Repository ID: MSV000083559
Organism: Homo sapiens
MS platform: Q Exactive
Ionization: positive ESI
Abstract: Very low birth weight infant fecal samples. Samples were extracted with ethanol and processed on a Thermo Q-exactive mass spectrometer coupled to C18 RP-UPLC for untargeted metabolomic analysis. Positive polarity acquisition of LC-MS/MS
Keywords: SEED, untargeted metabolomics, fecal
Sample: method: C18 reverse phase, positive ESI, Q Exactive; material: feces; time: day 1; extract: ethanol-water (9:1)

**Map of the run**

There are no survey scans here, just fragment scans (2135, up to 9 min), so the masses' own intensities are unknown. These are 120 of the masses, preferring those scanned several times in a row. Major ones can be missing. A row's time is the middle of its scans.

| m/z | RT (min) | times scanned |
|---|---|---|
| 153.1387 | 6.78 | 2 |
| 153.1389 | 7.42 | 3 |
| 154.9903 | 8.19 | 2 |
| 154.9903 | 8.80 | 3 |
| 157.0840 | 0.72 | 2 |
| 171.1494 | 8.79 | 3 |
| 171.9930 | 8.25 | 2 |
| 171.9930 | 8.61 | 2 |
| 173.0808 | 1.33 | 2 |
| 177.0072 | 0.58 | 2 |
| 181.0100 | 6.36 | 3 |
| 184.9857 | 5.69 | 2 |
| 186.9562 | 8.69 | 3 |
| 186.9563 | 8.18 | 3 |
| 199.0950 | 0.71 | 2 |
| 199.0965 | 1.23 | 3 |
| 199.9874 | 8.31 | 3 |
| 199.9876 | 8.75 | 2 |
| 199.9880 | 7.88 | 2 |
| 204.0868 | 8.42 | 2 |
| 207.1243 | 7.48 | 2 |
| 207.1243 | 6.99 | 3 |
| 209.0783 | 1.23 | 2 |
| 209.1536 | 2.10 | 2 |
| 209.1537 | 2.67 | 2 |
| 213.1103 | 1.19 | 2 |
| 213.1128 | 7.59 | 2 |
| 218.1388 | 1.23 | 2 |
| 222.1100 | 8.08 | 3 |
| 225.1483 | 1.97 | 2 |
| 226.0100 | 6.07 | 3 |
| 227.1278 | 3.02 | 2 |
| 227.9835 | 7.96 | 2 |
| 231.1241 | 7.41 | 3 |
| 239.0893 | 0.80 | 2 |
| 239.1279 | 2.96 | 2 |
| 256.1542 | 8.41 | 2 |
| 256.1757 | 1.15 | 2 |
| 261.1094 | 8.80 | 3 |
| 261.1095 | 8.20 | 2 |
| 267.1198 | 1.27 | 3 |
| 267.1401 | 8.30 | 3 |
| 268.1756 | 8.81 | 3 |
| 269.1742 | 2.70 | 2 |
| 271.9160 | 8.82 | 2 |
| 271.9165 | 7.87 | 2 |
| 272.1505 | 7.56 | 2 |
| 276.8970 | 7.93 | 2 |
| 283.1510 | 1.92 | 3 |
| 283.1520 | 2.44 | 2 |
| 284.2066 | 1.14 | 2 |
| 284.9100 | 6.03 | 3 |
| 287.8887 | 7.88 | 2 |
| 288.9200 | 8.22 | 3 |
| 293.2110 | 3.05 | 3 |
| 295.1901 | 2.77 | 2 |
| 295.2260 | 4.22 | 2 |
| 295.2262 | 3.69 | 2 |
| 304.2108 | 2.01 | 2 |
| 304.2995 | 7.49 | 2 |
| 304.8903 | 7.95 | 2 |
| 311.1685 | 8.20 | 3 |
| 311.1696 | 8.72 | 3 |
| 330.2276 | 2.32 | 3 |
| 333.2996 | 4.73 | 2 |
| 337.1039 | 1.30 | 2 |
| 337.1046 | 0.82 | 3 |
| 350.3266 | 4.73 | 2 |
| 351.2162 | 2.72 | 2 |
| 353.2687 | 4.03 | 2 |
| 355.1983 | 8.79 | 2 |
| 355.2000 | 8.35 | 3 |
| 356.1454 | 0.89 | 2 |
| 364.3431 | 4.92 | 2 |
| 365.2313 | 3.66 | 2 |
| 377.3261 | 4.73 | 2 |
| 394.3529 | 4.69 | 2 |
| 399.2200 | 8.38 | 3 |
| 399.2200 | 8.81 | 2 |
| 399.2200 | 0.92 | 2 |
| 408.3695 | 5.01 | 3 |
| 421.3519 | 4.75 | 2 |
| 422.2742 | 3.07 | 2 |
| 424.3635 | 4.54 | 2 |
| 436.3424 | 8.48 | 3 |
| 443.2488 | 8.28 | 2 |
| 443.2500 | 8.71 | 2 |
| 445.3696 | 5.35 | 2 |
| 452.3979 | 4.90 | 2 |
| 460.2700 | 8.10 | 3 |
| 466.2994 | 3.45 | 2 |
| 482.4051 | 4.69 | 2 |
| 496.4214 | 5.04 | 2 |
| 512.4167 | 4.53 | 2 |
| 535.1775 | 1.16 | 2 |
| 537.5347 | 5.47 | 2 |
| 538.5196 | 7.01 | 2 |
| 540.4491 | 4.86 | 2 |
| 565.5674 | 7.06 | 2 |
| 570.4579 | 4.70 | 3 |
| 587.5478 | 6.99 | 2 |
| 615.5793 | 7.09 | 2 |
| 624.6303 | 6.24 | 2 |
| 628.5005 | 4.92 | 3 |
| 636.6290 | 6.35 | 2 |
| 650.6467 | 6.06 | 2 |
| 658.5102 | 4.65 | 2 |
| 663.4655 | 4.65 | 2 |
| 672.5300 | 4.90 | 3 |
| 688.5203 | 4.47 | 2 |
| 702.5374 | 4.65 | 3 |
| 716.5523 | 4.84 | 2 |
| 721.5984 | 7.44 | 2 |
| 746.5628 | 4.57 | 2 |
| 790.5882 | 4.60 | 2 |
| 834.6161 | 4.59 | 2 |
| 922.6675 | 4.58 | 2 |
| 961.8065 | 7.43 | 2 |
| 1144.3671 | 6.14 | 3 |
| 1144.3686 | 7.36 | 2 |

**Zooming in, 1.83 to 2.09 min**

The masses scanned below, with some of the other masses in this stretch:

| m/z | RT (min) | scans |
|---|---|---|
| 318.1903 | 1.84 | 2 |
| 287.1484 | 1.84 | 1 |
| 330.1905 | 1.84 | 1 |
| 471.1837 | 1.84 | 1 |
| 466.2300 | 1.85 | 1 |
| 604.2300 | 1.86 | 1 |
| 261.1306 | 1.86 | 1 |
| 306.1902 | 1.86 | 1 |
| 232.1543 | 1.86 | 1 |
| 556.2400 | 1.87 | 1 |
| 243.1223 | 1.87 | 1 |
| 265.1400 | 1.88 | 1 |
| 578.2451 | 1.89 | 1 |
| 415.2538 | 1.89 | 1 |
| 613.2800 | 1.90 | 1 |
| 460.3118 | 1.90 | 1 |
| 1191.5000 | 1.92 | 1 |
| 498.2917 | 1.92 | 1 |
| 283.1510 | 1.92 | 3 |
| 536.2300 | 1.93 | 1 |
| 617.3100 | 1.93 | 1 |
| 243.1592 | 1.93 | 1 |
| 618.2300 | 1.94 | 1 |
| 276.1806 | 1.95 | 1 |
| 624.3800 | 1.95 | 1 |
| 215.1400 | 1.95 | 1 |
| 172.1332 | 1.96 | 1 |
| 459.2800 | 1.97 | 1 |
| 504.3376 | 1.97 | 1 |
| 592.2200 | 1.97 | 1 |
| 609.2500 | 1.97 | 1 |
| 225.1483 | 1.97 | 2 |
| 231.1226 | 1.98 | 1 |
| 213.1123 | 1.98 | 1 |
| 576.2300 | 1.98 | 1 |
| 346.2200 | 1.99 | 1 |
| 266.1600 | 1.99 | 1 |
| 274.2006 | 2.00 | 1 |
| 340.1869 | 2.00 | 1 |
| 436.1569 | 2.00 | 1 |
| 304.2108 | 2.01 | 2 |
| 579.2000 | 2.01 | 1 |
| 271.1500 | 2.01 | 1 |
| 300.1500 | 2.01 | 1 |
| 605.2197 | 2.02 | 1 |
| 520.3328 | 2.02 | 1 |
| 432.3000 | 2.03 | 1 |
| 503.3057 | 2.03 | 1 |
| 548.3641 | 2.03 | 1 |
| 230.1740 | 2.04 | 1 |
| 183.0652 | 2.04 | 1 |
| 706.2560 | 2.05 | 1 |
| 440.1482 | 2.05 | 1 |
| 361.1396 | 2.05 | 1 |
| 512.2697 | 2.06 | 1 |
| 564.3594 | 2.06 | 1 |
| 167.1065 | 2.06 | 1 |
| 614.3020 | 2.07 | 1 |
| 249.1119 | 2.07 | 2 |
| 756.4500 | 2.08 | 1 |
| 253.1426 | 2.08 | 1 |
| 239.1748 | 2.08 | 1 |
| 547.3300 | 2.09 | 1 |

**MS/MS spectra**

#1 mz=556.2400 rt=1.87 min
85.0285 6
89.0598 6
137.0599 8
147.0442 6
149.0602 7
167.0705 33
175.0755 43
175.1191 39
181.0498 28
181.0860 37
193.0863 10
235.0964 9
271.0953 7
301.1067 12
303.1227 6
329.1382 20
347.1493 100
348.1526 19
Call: C26H38NO12+; most likely C26H34O12 as [M+NH4]+. No structure assigned. Estimated probability 0.98.
Fragment ions: 347.1493 = C19H23O6+; 329.1382 = C19H21O5+; 303.1227 = C17H19O5+; 301.1067 = C17H17O5+; 271.0953 = C16H15O4+; 235.0964 = C13H15O4+; 193.0863 = C11H13O3+; 181.0860 = C10H13O3+; 181.0498 = C9H9O4+; 175.0755 = C11H11O2+; 167.0705 = C9H11O3+; 149.0602 = C9H9O2+; 147.0442 = C9H7O2+; 137.0599 = C8H9O2+; 89.0598 = C4H9O2+; 85.0285 = C4H5O2+

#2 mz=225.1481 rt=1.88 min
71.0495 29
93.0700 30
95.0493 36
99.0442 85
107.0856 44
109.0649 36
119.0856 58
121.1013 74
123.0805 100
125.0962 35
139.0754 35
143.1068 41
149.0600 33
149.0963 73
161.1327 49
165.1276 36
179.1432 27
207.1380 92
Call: Composition C13H21O3+; not identified further. Estimated probability 1.00.
Fragment ions: 207.1380 = C13H19O2+; 179.1432 = C12H19O+; 165.1276 = C11H17O+; 161.1327 = C12H17+; 149.0963 = C10H13O+; 143.1068 = C8H15O2+; 139.0754 = C8H11O2+; 125.0962 = C8H13O+; 123.0805 = C8H11O+; 121.1013 = C9H13+; 119.0856 = C9H11+; 109.0649 = C7H9O+; 107.0856 = C8H11+; 99.0442 = C5H7O2+; 95.0493 = C6H7O+; 93.0700 = C7H9+; 71.0495 = C4H7O+

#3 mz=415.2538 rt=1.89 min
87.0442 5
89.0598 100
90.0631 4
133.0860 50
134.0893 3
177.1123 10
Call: Level 3: C18H38O10 | [M+H]+ | Nonaethylene glycol or isomer | OCCOCCOCCOCCOCCOCCOCCOCCOCCO.
Fragment ions: 177.1123 = C8H17O4+; 133.0860 = C6H13O3+; 89.0598 = C4H9O2+; 87.0442 = C4H7O2+

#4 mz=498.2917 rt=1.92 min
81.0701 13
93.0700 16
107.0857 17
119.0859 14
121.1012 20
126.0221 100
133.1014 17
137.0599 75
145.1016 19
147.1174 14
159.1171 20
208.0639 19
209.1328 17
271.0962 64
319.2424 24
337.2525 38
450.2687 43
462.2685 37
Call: Formula only (level 4): ion C26H44NO6S+; adduct uncertain.
Fragment ions: 462.2685 = C26H40NO4S+; 450.2687 = C25H40NO4S+; 337.2525 = C24H33O+; 319.2424 = C24H31+; 271.0962 = C16H15O4+; 209.1328 = C16H17+; 208.0639 = C7H14NO4S+; 159.1171 = C12H15+; 147.1174 = C11H15+; 145.1016 = C11H13+; 137.0599 = C8H9O2+; 133.1014 = C10H13+; 126.0221 = C2H8NO3S+; 121.1012 = C9H13+; 119.0859 = C9H11+; 107.0857 = C8H11+; 93.0700 = C7H9+; 81.0701 = C6H9+

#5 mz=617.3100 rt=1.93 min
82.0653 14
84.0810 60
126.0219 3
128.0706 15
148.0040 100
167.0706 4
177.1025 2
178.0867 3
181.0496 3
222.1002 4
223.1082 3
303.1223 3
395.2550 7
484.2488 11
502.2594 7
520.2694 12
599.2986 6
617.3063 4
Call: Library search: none. Formula: undetermined. By mass alone: 84.0810 C5H10N+, 82.0653 C5H8N+. Often a marker: 84.0810 (lysine or pipecolate immonium); isomers are possible.

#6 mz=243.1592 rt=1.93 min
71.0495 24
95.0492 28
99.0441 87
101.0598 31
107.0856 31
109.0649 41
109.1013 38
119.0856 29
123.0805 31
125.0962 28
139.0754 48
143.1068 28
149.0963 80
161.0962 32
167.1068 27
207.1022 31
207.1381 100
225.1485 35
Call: C13H23O4+; most likely C13H22O4 as [M+H]+. No structure assigned. Estimated probability 0.91.
Fragment ions: 225.1485 = C13H21O3+; 207.1381 = C13H19O2+; 167.1068 = C10H15O2+; 161.0962 = C11H13O+; 149.0963 = C10H13O+; 143.1068 = C8H15O2+; 139.0754 = C8H11O2+; 125.0962 = C8H13O+; 123.0805 = C8H11O+; 119.0856 = C9H11+; 109.1013 = C8H13+; 109.0649 = C7H9O+; 107.0856 = C8H11+; 101.0598 = C5H9O2+; 99.0441 = C5H7O2+; 95.0492 = C6H7O+; 71.0495 = C4H7O+

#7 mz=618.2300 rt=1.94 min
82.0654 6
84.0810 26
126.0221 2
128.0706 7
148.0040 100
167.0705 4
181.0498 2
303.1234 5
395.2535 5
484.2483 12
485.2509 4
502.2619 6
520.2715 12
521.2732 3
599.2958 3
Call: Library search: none. Formula: undetermined. By mass alone: 84.0810 C5H10N+, 82.0654 C5H8N+. Often a marker: 84.0810 (lysine or pipecolate immonium); isomers are possible.

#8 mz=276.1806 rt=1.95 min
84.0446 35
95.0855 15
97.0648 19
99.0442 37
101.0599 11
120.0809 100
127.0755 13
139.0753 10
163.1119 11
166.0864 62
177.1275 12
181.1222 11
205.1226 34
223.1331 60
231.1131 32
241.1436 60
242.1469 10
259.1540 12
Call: Composition C13H26NO5+; not identified further. Estimated probability 1.00.
Fragment ions: 259.1540 = C13H23O5+; 241.1436 = C13H21O4+; 223.1331 = C13H19O3+; 205.1226 = C13H17O2+; 181.1222 = C11H17O2+; 177.1275 = C12H17O+; 163.1119 = C11H15O+; 139.0753 = C8H11O2+; 127.0755 = C7H11O2+; 101.0599 = C5H9O2+; 99.0442 = C5H7O2+; 97.0648 = C6H9O+; 95.0855 = C7H11+

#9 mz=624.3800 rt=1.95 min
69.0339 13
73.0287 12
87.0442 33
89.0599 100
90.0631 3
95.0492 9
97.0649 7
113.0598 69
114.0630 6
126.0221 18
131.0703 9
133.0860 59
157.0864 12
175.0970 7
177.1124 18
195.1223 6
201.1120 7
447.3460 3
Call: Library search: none. Formula: undetermined. By mass alone: 157.0864 C8H13O3+, 89.0599 C4H9O2+, 87.0442 C4H7O2+, 73.0287 C3H5O2+, 69.0339 C4H5O+. Often a marker: 89.0599 (polyethylene glycol unit); isomers are possible.

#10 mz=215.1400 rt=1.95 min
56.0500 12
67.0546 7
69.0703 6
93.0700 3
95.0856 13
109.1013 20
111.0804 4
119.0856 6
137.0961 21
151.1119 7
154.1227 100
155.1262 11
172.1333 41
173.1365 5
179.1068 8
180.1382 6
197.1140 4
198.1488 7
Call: C10H19N2O3+; most likely C10H18N2O3 as [M+H]+. No structure assigned. Estimated probability 0.93.
Fragment ions: 172.1333 = C9H18NO2+; 154.1227 = C9H16NO+; 137.0961 = C9H13O+; 119.0856 = C9H11+; 109.1013 = C8H13+; 95.0856 = C7H11+; 69.0703 = C5H9+; 67.0546 = C5H7+; 56.0500 = C3H6N+
Structure candidates for C10H18N2O3 [M+H]+, most likely first: Dethiobiotin, CC1NC(=O)NC1CCCCCC(=O)O (38%); 2-[1-[(carbamoylamino)methyl]cyclohexyl]acetic acid, NC(=O)NCC1(CC(=O)O)CCCCC1 (4%); other (58%)

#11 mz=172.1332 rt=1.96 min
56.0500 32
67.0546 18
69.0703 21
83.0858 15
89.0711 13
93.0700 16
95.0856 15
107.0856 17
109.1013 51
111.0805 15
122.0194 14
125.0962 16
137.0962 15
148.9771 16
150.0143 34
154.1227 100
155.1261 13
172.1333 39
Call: C9H18NO2+; most likely C9H17NO2 as [M+H]+. No structure assigned. Estimated probability 0.79.
Fragment ions: 172.1333 = precursor; 154.1227 = C9H16NO+; 137.0962 = C9H13O+; 125.0962 = C8H13O+; 111.0805 = C7H11O+; 109.1013 = C8H13+; 107.0856 = C8H11+; 95.0856 = C7H11+; 93.0700 = C7H9+; 83.0858 = C6H11+; 69.0703 = C5H9+; 67.0546 = C5H7+; 56.0500 = C3H6N+

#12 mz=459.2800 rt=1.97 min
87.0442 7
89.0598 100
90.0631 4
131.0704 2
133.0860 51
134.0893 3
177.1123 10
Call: [M+H]+ of C20H42O11, probably decaethylene glycol, OCCOCCOCCOCCOCCOCCOCCOCCOCCOCCO. Estimated probability 0.78.
Fragment ions: 177.1123 = C8H17O4+ (*CCOCCOCCOCCO); 133.0860 = C6H13O3+ (*CCOCCOCCO); 89.0598 = C4H9O2+ (*CCOCCO); 87.0442 = C4H7O2+
Structure candidates for C20H42O11 [M+H]+, most likely first: decaethylene glycol, OCCOCCOCCOCCOCCOCCOCCOCCOCCOCCO (78%); other (22%)

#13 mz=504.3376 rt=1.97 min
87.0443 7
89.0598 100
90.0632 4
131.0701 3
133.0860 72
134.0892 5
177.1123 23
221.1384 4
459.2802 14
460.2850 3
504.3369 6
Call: Tentatively CCOCCOCCOCCOCCOCCOCCOCCOCCOCCOCCO (C22H46O11, [M+NH4]+). Estimated probability 0.64. Likely class: Organooxygen compounds.
Fragment ions: 504.3369 = precursor; 459.2802 = C20H43O11+; 221.1384 = C10H21O5+; 177.1123 = C8H17O4+; 133.0860 = C6H13O3+; 89.0598 = C4H9O2+; 87.0443 = C4H7O2+
Structure candidates for C22H46O11 [M+NH4]+, most likely first: CCOCCOCCOCCOCCOCCOCCOCCOCCOCCOCCO (64%); OCCOCCOCCOCCOCCCCOCCOCCOCCOCCOCCO (3%); other (33%)

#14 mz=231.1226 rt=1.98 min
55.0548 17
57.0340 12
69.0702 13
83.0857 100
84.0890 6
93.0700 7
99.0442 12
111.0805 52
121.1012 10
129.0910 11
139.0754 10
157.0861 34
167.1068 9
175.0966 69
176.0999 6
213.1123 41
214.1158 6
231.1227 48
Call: C11H19O5+; most likely C11H18O5 as [M+H]+. No structure assigned. Estimated probability 0.89.
Fragment ions: 231.1227 = precursor; 213.1123 = C11H17O4+; 175.0966 = C8H15O4+; 167.1068 = C10H15O2+; 157.0861 = C8H13O3+; 139.0754 = C8H11O2+; 129.0910 = C7H13O2+; 121.1012 = C9H13+; 111.0805 = C7H11O+; 99.0442 = C5H7O2+; 93.0700 = C7H9+; 83.0857 = C6H11+; 69.0702 = C5H9+; 57.0340 = C3H5O+; 55.0548 = C4H7+
Structure candidates for C11H18O5 [M+H]+, most likely first: 8-(oxiran-2-ylmethoxy)-8-oxooctanoic acid, O=C(O)CCCCCCC(=O)OCC1CO1 (28%); other (72%)

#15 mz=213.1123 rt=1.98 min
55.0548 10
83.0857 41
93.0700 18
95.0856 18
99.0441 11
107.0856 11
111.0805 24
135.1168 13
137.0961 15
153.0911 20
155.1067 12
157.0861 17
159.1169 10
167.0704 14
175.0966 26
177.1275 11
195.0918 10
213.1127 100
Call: Comes out with scan 14, and the two masses fit one molecule, C11H18O5, as [M+H]+ there and [M+H-H2O]+ here. The ion is then C11H17O4+.
Fragment ions: 213.1127 = precursor; 175.0966 = C8H15O4+; 167.0704 = C9H11O3+; 157.0861 = C8H13O3+; 155.1067 = C9H15O2+; 153.0911 = C9H13O2+; 137.0961 = C9H13O+; 135.1168 = C10H15+; 111.0805 = C7H11O+; 107.0856 = C8H11+; 99.0441 = C5H7O2+; 95.0856 = C7H11+; 93.0700 = C7H9+; 83.0857 = C6H11+; 55.0548 = C4H7+

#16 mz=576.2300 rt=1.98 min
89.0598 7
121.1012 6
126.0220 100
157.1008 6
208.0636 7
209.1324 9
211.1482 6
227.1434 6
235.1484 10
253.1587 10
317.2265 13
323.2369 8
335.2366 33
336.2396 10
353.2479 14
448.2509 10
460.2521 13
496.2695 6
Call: Ion formula probably C26H42NO9S2+. Estimated probability 0.55.
Fragment ions: 460.2521 = C22H38NO9+; 448.2509 = C25H38NO4S+; 353.2479 = C24H33O2+; 335.2366 = C24H31O+; 323.2369 = C23H31O+; 317.2265 = C24H29+; 253.1587 = C18H21O+; 235.1484 = C18H19+; 227.1434 = C16H19O+; 211.1482 = C16H19+; 209.1324 = C16H17+; 208.0636 = C7H14NO4S+; 157.1008 = C12H13+; 126.0220 = C2H8NO3S+; 121.1012 = C9H13+; 89.0598 = C4H9O2+
Structure candidates, most likely first: Taurocholenate sulfate, CC(C=CC(=O)NCCS(=O)(=O)O)C1CCC2C3C(O)CC4CC(OS(=O)(=O)O)CCC4(C)C3CC(O)C12C as [M+H-H2O]+ (22%); CC(CCC(O)=NCCS(=O)(=O)O)C1CCC2C3C(=O)C=C4CC(OS(=O)(=O)O)CCC4(C)C3CCC12C as [M+H]+ (5%); other (73%)

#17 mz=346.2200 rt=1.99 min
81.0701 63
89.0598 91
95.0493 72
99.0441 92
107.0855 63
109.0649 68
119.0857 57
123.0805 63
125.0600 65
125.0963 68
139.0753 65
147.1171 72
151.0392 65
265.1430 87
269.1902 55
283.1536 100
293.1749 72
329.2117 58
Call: Ion formula probably C17H32NO6+. This scan alone may not settle the call. Estimated probability 0.64.
Fragment ions: 293.1749 = C17H25O4+; 283.1536 = C15H23O5+; 265.1430 = C15H21O4+; 151.0392 = C8H7O3+; 147.1171 = C11H15+; 139.0753 = C8H11O2+; 125.0963 = C8H13O+; 125.0600 = C7H9O2+; 123.0805 = C8H11O+; 119.0857 = C9H11+; 109.0649 = C7H9O+; 107.0855 = C8H11+; 99.0441 = C5H7O2+; 95.0493 = C6H7O+; 89.0598 = C4H9O2+; 81.0701 = C6H9+

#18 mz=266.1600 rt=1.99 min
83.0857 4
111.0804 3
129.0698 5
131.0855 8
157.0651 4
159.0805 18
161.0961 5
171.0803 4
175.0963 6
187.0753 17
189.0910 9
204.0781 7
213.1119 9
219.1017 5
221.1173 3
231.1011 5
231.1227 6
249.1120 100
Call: Composition C11H24NO6+; not identified further. Much of the strong signal is not assigned to this ion.

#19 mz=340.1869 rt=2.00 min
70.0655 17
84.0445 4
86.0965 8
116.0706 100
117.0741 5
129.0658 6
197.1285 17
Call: Tentatively CCC(C)C(NC(=O)C1CCC(=O)N1)C(=O)N1CCCC1C(=O)O or a related isomer (C16H25N3O5, [M+H]+). Estimated probability 0.60.
Fragment ions: 197.1285 = C10H17N2O2+; 129.0658 = C5H9N2O2+; 116.0706 = C5H10NO2+; 86.0965 = C5H12N+; 84.0445 = C4H6NO+; 70.0655 = C4H8N+

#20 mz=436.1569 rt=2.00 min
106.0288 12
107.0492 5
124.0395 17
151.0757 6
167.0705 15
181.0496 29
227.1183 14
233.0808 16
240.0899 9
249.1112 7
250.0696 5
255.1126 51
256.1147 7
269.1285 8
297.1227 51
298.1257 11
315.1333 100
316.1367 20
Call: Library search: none. Tentative formulas, best first: C16H26N3O11+, score 0.09.

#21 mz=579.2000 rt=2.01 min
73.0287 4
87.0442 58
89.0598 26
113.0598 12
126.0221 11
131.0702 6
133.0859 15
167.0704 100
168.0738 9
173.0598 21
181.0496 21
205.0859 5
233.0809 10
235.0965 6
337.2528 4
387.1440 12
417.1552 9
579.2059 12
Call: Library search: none. Formula: undetermined. By mass alone: 89.0598 C4H9O2+, 87.0442 C4H7O2+. Often a marker: 89.0598 (polyethylene glycol unit); isomers are possible.

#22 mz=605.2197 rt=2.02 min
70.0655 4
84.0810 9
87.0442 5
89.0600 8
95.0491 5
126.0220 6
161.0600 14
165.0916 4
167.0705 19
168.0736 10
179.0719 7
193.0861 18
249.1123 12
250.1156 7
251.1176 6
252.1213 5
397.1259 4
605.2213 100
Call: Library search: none. Formula: undetermined. By mass alone: 89.0600 C4H9O2+, 87.0442 C4H7O2+, 84.0810 C5H10N+, 70.0655 C4H8N+. Often a marker: 89.0600 (polyethylene glycol unit), 84.0810 (lysine or pipecolate immonium), 70.0655 (proline immonium); isomers are possible.

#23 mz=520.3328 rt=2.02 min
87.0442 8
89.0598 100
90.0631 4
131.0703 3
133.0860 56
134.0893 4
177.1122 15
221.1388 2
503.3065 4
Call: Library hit: undecaethylene glycol; C22H46O12; [M+NH4]+; OCCOCCOCCOCCOCCOCCOCCOCCOCCOCCOCCO. A positional isomer or stereoisomer could give the same spectrum.
Fragment ions: 503.3065 = C22H47O12+; 221.1388 = C10H21O5+ (*CCOCCOCCOCCOCCO); 177.1122 = C8H17O4+ (*CCOCCOCCOCCO); 133.0860 = C6H13O3+ (*CCOCCOCCO); 131.0703 = C6H11O3+; 89.0598 = C4H9O2+ (*CCOCCO); 87.0442 = C4H7O2+

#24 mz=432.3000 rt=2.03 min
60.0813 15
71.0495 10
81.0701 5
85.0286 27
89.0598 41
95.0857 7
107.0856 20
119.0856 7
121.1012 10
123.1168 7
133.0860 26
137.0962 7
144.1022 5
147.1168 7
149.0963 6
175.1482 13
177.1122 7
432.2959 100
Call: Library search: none. Formula: undetermined. By mass alone: 147.1168 C11H15+, 123.1168 C9H15+, 121.1012 C9H13+, 119.0856 C9H11+, 107.0856 C8H11+, 95.0857 C7H11+, 89.0598 C4H9O2+, 85.0286 C4H5O2+, 81.0701 C6H9+, 71.0495 C4H7O+, 60.0813 C3H10N+. Often a marker: 89.0598 (polyethylene glycol unit), 85.0286 (the acylcarnitine marker); isomers are possible.

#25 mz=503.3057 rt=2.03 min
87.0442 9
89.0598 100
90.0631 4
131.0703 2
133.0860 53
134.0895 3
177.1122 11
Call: Elutes with scan 23, and the two masses fit one molecule, C22H46O12, as [M+NH4]+ there and [M+H]+ here. Putatively undecaethylene glycol (C22H46O12, [M+H]+): OCCOCCOCCOCCOCCOCCOCCOCCOCCOCCOCCO.
Fragment ions: 177.1122 = C8H17O4+ (*CCOCCOCCOCCO); 133.0860 = C6H13O3+ (*CCOCCOCCO); 131.0703 = C6H11O3+; 89.0598 = C4H9O2+ (*CCOCCO); 87.0442 = C4H7O2+

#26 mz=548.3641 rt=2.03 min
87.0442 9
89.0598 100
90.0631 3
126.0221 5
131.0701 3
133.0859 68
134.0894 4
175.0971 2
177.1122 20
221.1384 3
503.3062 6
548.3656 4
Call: C24H54NO12+; most likely C24H50O12 as [M+NH4]+. No structure assigned. Estimated probability 0.94.
Fragment ions: 548.3656 = precursor; 503.3062 = C22H47O12+; 177.1122 = C8H17O4+; 133.0859 = C6H13O3+; 89.0598 = C4H9O2+; 87.0442 = C4H7O2+
Structure candidates for C24H50O12 [M+NH4]+, most likely first: CCOCCOCCOCCOCCOCCOCCOCCOCCOCCOCCOCCO (in silico) (13%); other (87%)

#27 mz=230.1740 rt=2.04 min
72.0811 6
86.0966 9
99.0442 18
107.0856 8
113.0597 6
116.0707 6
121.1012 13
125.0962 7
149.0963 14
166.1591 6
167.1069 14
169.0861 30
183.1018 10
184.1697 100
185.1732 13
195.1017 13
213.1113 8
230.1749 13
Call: C12H24NO3+; most likely C12H23NO3 as [M+H]+. No structure assigned. Estimated probability 0.96.
Fragment ions: 230.1749 = precursor; 184.1697 = C11H22NO+; 167.1069 = C10H15O2+; 166.1591 = C11H20N+; 149.0963 = C10H13O+; 125.0962 = C8H13O+; 121.1012 = C9H13+; 116.0707 = C5H10NO2+; 113.0597 = C6H9O2+; 107.0856 = C8H11+; 99.0442 = C5H7O2+; 86.0966 = C5H12N+; 72.0811 = C4H10N+

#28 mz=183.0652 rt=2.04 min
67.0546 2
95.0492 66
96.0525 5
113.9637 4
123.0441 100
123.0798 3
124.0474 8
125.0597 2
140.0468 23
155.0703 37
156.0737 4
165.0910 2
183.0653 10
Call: C9H11O4+; most likely C9H10O4 as [M+H]+. No structure assigned. Estimated probability 0.97.
Fragment ions: 183.0653 = precursor; 155.0703 = C8H11O3+; 140.0468 = C7H8O3+•; 123.0441 = C7H7O2+; 95.0492 = C6H7O+
Structure candidates for C9H10O4 [M+H]+, most likely first: Syringaldehyde, COc1cc(C=O)cc(OC)c1O (29%); 5-hydroxy-2,4-dimethoxybenzaldehyde, COc1cc(OC)c(C=O)cc1O (3%); 4-hydroxy-2,5-dimethoxybenzaldehyde, COc1cc(C=O)c(OC)cc1O (3%); other (65%)

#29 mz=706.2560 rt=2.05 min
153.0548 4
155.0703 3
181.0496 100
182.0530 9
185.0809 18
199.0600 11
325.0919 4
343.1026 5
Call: C30H44NO18+; most likely C30H40O18 as [M+NH4]+. No structure assigned. Estimated probability 1.00.
Fragment ions: 343.1026 = C15H19O9+; 325.0919 = C15H17O8+; 199.0600 = C9H11O5+; 185.0809 = C9H13O4+; 181.0496 = C9H9O4+

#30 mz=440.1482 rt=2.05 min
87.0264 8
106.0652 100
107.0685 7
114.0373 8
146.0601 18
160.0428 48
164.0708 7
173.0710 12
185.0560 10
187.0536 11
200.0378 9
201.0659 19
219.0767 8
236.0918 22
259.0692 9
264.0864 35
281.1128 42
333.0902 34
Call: C19H26N3O7S+; most likely C19H25N3O7S as [M+H]+. No structure assigned. Estimated probability 0.78.
Fragment ions: 333.0902 = C16H17N2O4S+; 281.1128 = C13H17N2O5+; 264.0864 = C13H14NO5+; 236.0918 = C12H14NO4+; 219.0767 = C11H11N2O3+; 201.0659 = C11H9N2O2+; 200.0378 = C8H10NO3S+; 185.0560 = C7H9N2O4+; 173.0710 = C10H9N2O+; 164.0708 = C9H10NO2+; 160.0428 = C6H10NO2S+; 146.0601 = C9H8NO+; 114.0373 = C5H8NS+; 106.0652 = C7H8N+; 87.0264 = C4H7S+

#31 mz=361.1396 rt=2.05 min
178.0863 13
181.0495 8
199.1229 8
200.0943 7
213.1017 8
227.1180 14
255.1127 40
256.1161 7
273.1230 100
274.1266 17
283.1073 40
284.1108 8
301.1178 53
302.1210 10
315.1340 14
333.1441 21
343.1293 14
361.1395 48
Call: C18H21N2O6+; most likely C18H20N2O6 as [M+H]+. No structure assigned. Estimated probability 0.96.
Fragment ions: 361.1395 = precursor; 343.1293 = C18H19N2O5+; 333.1441 = C17H21N2O5+; 315.1340 = C17H19N2O4+; 301.1178 = C16H17N2O4+; 283.1073 = C16H15N2O3+; 273.1230 = C15H17N2O3+; 255.1127 = C15H15N2O2+; 227.1180 = C14H15N2O+; 213.1017 = C13H13N2O+; 199.1229 = C13H15N2+; 181.0495 = C9H9O4+; 178.0863 = C10H12NO2+
Structure candidates for C18H20N2O6 [M+H]+, most likely first: CC1=C(CCC(=O)O)C(=Cc2[nH]c(C=O)c(C)c2CCC(=O)O)NC1=O (in silico) (9%); Cc1c(-c2[nH]c(C=O)c(CCC(=O)O)c2C)[nH]c(C=O)c1CCC(=O)O (in silico) (3%); Cc1c(C=O)[nH]c(-c2[nH]c(C=O)c(C)c2CCC(=O)O)c1CCC(=O)O (in silico) (3%); other (85%)

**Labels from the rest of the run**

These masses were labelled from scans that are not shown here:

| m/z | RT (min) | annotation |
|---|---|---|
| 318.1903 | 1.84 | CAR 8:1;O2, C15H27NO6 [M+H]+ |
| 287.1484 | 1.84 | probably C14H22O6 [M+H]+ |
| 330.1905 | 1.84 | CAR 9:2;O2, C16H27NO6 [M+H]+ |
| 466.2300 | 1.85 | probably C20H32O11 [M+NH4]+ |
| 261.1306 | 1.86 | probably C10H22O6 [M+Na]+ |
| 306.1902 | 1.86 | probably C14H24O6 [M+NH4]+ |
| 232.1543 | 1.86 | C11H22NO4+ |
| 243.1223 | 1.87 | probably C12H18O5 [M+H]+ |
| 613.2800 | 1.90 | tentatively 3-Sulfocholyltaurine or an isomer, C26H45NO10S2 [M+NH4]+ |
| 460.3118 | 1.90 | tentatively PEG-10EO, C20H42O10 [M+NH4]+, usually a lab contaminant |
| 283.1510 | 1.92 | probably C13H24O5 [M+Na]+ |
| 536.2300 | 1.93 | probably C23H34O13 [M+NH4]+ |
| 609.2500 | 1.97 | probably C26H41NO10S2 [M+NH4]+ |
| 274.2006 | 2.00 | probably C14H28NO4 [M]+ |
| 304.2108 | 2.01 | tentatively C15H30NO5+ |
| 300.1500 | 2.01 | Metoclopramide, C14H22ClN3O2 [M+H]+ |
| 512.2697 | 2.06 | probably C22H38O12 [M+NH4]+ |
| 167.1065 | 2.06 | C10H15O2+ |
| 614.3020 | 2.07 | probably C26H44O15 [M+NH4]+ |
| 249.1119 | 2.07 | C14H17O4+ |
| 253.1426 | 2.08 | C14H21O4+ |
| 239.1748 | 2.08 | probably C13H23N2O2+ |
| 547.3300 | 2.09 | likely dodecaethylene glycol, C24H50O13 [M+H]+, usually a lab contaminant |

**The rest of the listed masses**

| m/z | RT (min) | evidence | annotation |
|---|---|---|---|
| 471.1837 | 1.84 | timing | probably [M+Na]+ of the molecule that gives 466.2300 (C20H32O11) |
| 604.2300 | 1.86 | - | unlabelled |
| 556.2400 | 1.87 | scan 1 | probably C26H34O12 [M+NH4]+ |
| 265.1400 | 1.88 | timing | probably [M+Na]+ of the molecule that gives 243.1592 (C13H22O4) |
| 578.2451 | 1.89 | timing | probably [M+H-H2O]+ of the molecule that gives 613.2800 (tentatively 3-Sulfocholyltaurine or an isomer) |
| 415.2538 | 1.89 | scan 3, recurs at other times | tentatively Nonaethylene glycol or an isomer, C18H38O10 [M+H]+, usually a lab contaminant (perhaps background, or a peak's tail) |
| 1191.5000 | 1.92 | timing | probably [2M+H]+ of the molecule that gives 613.2800 (tentatively 3-Sulfocholyltaurine or an isomer) |
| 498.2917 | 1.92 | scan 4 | C26H44NO6S+ |
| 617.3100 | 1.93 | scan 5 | unlabelled |
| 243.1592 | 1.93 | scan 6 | probably C13H22O4 [M+H]+ |
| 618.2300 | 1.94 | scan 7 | unlabelled |
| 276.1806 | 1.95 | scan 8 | C13H26NO5+ |
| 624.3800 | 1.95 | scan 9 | unlabelled |
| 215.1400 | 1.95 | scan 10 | probably C10H18N2O3 [M+H]+ |
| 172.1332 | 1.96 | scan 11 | probably C9H17NO2 [M+H]+ |
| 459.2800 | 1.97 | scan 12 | likely decaethylene glycol, C20H42O11 [M+H]+, usually a lab contaminant |
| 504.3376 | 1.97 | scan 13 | tentatively CCOCCOCCOCCOCCOCCOCCOCCOCCOCCOCCO, C22H46O11 [M+NH4]+, usually a lab contaminant |
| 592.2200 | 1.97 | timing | probably [M+H]+ of the molecule that gives 609.2500 (C26H41NO10S2) |
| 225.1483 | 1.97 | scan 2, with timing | probably [M+H-H2O]+ of the molecule that gives 243.1592 (C13H22O4) |
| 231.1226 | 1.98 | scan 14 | probably C11H18O5 [M+H]+ |
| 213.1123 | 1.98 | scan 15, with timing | probably [M+H-H2O]+ of the molecule that gives 231.1226 (C11H18O5) |
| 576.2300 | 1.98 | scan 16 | tentatively C26H42NO9S2+ |
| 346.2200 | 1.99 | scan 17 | tentatively C17H32NO6+ |
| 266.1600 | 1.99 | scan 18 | probably C11H24NO6+ (the spectrum may be mixed) |
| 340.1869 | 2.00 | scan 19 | tentatively CCC(C)C(NC(=O)C1CCC(=O)N1)C(=O)N1CCCC1C(=O)O or an isomer, C16H25N3O5 [M+H]+ |
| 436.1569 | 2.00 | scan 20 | unlabelled |
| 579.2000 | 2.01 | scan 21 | unlabelled |
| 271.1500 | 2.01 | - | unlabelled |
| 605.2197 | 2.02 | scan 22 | unlabelled |
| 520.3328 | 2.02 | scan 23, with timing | probably [M+NH4]+ of the molecule that gives 503.3057 (putatively undecaethylene glycol), usually a lab contaminant |
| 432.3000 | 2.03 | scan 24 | unlabelled |
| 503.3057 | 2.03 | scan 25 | putatively undecaethylene glycol, C22H46O12 [M+H]+, usually a lab contaminant |
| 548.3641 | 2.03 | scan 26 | probably C24H50O12 [M+NH4]+, in a PEG-type series, so probably a contaminant |
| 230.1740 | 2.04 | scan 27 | probably C12H23NO3 [M+H]+ |
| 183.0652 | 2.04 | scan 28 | probably C9H10O4 [M+H]+ |
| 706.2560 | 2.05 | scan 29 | probably C30H40O18 [M+NH4]+ |
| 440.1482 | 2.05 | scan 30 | probably C19H25N3O7S [M+H]+ |
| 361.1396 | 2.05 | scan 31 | probably C18H20N2O6 [M+H]+ |
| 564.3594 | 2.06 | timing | probably [M+NH4]+ of the molecule that gives 547.3300 (likely dodecaethylene glycol), usually a lab contaminant |
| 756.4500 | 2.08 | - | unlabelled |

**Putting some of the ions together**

- At 1.85 min, 2 masses probably come from one molecule, C20H32O11: 466.2300 [M+NH4]+ and 471.1837 [M+Na]+.
- At 1.90 min, 3 masses probably come from one molecule, tentatively 3-Sulfocholyltaurine or an isomer (C26H45NO10S2): 613.2800 [M+NH4]+, 578.2451 [M+H-H2O]+ and 1191.5000 [2M+H]+.
- At 1.93 min, 3 masses probably come from one molecule, C13H22O4: 243.1592 [M+H]+, 265.1400 [M+Na]+ and 225.1483 [M+H-H2O]+.
- At 1.97 min, 2 masses probably come from one molecule, C26H41NO10S2: 609.2500 [M+NH4]+ and 592.2200 [M+H]+.
- At 1.98 min, 2 masses probably come from one molecule, C11H18O5: 231.1226 [M+H]+ and 213.1123 [M+H-H2O]+.
- At 2.03 min, 2 masses probably come from one molecule, putatively undecaethylene glycol (C22H46O12), usually a lab contaminant: 503.3057 [M+H]+ and 520.3328 [M+NH4]+.
- At 2.09 min, 2 masses probably come from one molecule, likely dodecaethylene glycol (C24H50O13), usually a lab contaminant: 547.3300 [M+H]+ and 564.3594 [M+NH4]+.